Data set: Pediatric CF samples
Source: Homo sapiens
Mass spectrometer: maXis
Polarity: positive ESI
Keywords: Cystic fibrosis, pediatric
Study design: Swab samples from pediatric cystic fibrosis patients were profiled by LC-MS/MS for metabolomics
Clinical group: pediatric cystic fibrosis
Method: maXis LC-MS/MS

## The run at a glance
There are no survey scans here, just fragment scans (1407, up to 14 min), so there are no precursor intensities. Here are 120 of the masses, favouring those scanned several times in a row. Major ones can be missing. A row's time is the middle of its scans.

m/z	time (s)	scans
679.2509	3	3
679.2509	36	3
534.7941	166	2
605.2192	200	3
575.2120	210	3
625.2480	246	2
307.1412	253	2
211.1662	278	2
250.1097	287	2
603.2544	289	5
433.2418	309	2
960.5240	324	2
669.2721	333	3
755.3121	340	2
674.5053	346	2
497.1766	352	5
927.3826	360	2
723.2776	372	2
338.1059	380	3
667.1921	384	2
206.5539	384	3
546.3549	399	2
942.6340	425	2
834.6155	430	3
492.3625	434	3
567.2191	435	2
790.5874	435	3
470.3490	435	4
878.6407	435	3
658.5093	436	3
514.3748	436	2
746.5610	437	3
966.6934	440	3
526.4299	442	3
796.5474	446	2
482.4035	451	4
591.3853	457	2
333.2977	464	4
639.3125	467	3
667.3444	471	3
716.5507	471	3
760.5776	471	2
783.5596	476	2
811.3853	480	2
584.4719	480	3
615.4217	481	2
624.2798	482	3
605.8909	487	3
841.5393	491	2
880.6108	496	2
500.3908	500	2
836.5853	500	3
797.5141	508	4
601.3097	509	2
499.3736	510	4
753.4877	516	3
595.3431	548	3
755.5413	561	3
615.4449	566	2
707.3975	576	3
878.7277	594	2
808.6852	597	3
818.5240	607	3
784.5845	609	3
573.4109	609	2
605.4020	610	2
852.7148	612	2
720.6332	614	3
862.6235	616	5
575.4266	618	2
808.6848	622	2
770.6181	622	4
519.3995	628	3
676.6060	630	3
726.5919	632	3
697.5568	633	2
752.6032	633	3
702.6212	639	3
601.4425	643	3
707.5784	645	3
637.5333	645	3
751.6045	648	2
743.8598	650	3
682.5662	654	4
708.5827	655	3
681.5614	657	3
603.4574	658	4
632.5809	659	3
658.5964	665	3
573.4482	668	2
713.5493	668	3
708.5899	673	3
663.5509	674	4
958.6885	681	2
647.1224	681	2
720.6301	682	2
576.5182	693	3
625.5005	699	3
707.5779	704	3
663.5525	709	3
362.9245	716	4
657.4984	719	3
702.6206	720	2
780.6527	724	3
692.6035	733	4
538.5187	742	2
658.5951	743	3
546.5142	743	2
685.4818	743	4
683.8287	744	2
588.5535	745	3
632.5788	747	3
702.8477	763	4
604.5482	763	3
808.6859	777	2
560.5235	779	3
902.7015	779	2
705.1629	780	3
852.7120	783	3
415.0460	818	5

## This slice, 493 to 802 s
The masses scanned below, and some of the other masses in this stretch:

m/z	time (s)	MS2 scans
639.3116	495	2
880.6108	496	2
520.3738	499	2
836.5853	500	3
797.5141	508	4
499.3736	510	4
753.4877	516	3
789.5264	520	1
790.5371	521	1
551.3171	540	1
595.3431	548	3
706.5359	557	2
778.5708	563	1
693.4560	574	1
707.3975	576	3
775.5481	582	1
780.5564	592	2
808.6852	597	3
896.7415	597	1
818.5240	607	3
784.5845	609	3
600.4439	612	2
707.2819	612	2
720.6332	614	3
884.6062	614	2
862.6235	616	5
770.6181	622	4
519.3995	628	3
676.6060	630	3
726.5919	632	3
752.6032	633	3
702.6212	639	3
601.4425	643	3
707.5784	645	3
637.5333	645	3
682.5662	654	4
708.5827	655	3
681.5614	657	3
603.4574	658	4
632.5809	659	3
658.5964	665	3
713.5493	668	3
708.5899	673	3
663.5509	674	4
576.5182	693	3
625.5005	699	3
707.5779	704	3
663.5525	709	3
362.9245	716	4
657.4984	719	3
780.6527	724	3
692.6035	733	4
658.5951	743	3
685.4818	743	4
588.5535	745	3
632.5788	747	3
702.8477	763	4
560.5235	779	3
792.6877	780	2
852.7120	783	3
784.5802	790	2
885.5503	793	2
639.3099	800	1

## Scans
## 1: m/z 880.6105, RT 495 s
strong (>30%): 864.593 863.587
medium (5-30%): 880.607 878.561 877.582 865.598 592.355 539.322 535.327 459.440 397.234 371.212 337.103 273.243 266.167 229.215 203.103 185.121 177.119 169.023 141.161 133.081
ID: Neutral losses: NH3 to 863.587. Small ions: 169.023 C6H5N2O4+. No formula scored well. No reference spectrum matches.

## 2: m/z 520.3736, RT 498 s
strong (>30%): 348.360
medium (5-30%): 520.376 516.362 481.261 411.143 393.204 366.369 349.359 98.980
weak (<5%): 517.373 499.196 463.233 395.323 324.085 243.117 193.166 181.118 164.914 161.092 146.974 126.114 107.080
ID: Tentatively the lipid LPE O-22:2 (C27H54NO6P, [M+H]+).
Peak formulas, by exact mass:
- 520.376 precursor
- 348.360 C24H46N+

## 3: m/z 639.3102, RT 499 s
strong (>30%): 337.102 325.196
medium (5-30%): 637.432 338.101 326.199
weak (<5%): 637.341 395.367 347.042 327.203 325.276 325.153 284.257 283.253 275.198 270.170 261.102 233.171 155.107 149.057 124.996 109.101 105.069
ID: Candidate ion formulas, none certain: C31H47N2O12+, score 0.09. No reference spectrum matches.

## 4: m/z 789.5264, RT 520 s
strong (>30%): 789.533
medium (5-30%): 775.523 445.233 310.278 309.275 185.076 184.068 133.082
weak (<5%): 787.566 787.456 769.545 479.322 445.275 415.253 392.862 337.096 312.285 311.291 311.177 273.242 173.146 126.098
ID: Ion formula probably C40H78NaO13+. This ion alone may not settle the call.

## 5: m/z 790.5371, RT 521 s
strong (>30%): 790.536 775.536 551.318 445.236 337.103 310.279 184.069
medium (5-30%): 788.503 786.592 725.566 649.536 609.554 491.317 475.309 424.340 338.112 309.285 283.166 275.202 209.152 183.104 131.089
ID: Ion formula probably C45H77NO8P+.

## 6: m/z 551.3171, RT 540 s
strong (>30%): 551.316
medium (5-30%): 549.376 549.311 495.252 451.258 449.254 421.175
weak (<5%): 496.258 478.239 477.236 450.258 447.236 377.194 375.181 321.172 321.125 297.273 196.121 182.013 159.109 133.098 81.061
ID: Ion formula probably C28H48NaO9+. This ion alone may not settle the call.

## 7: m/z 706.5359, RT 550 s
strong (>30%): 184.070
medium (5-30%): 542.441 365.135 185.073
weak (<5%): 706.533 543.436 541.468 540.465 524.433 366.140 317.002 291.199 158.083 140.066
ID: Composition C38H77NO8P+; not identified further. This scan alone may not settle the call.

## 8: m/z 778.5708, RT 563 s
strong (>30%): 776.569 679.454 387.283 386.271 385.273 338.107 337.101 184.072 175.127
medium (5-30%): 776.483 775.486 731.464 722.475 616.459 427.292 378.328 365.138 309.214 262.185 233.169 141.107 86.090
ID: Ion formula probably C45H81NO7P+.

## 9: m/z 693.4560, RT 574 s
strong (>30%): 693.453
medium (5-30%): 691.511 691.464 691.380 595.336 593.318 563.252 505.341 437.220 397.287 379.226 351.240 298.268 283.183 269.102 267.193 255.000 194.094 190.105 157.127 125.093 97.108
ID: Ion formula probably C37H66NaO10+. This scan alone may not settle the call.

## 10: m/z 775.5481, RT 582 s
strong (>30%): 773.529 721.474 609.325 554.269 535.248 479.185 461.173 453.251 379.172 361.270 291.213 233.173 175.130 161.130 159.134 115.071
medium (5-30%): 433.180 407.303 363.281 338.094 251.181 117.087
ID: No formula scored well. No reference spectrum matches.

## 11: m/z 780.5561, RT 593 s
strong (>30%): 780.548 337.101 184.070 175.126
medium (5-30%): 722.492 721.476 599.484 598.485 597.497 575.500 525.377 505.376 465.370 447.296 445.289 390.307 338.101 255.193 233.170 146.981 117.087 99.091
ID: Small ions: 99.091 C5H11N2+. No formula scored well. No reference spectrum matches.

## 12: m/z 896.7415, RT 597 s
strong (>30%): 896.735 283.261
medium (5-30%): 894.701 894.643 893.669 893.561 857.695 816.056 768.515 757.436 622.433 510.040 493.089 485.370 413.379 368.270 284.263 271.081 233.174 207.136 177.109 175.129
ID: Ion formula probably C58H99NNaO4+. This ion alone may not settle the call.
Peak formulas, by exact mass:
- 896.735 precursor
- 283.261 C18H35O2+
- 233.174 C12H25O4+
- 207.136 C11H20NaO2+

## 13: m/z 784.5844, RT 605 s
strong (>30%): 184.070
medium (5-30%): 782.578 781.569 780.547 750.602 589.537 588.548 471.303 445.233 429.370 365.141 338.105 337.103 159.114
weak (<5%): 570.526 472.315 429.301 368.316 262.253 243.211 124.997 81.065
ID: Ion formula probably C44H83NO8P+.

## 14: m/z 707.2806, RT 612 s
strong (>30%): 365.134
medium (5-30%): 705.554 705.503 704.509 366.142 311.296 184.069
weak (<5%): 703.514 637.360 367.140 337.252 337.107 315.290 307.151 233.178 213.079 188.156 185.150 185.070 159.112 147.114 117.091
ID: Ion formula probably C40H44NaO10+.
Peak formulas, by exact mass:
- 366.142 C20H23NaO5+•
- 365.134 C20H22NaO5+

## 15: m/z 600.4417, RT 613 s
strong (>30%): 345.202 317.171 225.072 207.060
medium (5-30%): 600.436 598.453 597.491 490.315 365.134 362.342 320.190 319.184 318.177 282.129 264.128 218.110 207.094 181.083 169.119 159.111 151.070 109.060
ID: Ion formula probably C33H62NO8+. This scan alone may not settle the call. Some main peaks are unassigned, so the spectrum may be mixed.

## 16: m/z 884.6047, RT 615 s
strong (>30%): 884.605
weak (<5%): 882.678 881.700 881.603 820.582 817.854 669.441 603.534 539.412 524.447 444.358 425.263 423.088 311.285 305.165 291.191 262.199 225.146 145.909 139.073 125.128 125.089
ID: Ion formula probably C46H87NNaO13+. This ion alone may not settle the call.

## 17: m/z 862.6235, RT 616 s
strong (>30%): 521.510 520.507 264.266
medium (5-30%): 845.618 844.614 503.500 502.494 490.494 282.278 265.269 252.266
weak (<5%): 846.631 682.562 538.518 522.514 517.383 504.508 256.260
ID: [M+H]+ of Hex2Cer 18:1;O2/16:0, C46H87NO13; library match, given at the level the spectrum supports. Double-bond positions are not determined. Compound class: dihexosylceramide.
Peak formulas, by exact mass:
- 844.614 C46H86NO12+ loss of H2O
- 682.562 C40H76NO7+
- 538.518 C34H68NO3+
- 520.507 C34H66NO2+
- 282.278 C18H36NO+

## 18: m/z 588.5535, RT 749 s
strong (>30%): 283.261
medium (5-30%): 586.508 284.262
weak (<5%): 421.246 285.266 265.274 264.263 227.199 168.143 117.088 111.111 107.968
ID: Ion formula probably C35H74NO5+. This scan alone may not settle the call.

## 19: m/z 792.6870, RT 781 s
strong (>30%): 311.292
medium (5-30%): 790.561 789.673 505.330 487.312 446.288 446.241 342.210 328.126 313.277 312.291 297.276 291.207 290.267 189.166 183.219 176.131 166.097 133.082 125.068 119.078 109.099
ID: Small ions: 166.097 C8H12N3O+. No formula scored well. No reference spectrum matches.

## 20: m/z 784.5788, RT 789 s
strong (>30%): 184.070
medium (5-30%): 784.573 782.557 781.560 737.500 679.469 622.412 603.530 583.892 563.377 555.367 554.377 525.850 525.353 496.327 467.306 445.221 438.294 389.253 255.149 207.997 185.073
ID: Ion formula probably C44H83NO8P+.

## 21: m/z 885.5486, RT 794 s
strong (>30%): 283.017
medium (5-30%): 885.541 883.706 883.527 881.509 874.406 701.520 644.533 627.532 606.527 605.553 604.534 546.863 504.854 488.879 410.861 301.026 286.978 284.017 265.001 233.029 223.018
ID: Ion formula probably C55H73N4O6+.

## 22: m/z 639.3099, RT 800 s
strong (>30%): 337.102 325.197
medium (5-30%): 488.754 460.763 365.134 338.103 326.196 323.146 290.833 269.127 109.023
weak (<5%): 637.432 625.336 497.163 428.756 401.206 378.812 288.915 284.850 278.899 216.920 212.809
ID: Candidate ion formulas, none certain: C31H47N2O12+, score 0.13. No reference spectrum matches.

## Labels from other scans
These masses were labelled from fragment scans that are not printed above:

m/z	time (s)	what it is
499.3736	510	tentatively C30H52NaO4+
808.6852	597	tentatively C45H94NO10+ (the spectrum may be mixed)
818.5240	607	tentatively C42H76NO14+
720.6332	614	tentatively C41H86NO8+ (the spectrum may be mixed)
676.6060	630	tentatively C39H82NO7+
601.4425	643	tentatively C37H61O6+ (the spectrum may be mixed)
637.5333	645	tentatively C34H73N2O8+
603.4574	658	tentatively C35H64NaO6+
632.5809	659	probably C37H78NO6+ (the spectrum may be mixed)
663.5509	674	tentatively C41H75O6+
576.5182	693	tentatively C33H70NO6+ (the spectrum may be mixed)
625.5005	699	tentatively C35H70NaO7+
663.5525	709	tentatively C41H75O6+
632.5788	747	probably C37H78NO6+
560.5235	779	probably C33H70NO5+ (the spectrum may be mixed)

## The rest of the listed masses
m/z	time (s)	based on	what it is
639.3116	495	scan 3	not assigned
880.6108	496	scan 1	not assigned
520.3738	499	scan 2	tentatively LPE O-22:2, C27H54NO6P [M+H]+
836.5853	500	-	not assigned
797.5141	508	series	likely a PEG-type polymer or detergent, in a series with steps of C2H4O
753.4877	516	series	likely a PEG-type polymer or detergent, in a series with steps of C2H4O
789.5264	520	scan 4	tentatively C40H78NaO13+
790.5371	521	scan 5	tentatively C45H77NO8P+
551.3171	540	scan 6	tentatively C28H48NaO9+
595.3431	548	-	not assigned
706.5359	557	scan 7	probably C38H77NO8P+
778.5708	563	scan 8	tentatively C45H81NO7P+
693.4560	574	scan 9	tentatively C37H66NaO10+
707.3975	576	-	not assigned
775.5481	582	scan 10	not assigned
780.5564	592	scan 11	not assigned
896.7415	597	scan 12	tentatively C58H99NNaO4+
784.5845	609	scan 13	tentatively C44H83NO8P+
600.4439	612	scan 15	tentatively C33H62NO8+ (the spectrum may be mixed)
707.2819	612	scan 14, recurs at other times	tentatively C40H44NaO10+ (perhaps background, or a peak's tail)
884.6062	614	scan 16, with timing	probably [M+Na]+ of the molecule that gives 862.6235 (putatively Hex2Cer 18:1;O2/16:0)
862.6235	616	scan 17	putatively Hex2Cer 18:1;O2/16:0, C46H87NO13 [M+H]+
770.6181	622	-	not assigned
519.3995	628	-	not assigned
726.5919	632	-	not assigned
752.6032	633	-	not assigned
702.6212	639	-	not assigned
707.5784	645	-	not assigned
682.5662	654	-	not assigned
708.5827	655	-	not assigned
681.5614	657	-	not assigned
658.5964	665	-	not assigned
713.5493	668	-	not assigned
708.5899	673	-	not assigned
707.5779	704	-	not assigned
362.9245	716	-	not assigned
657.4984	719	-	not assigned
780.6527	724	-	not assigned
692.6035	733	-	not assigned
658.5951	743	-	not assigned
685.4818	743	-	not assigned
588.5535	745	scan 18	tentatively C35H74NO5+
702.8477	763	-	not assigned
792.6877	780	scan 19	not assigned
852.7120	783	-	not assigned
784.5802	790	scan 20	tentatively C44H83NO8P+
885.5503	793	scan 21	tentatively C55H73N4O6+
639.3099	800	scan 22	not assigned

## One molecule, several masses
- At 616 s, 2 masses probably come from one molecule, putatively Hex2Cer 18:1;O2/16:0 (C46H87NO13): 862.6235 [M+H]+ and 884.6062 [M+Na]+.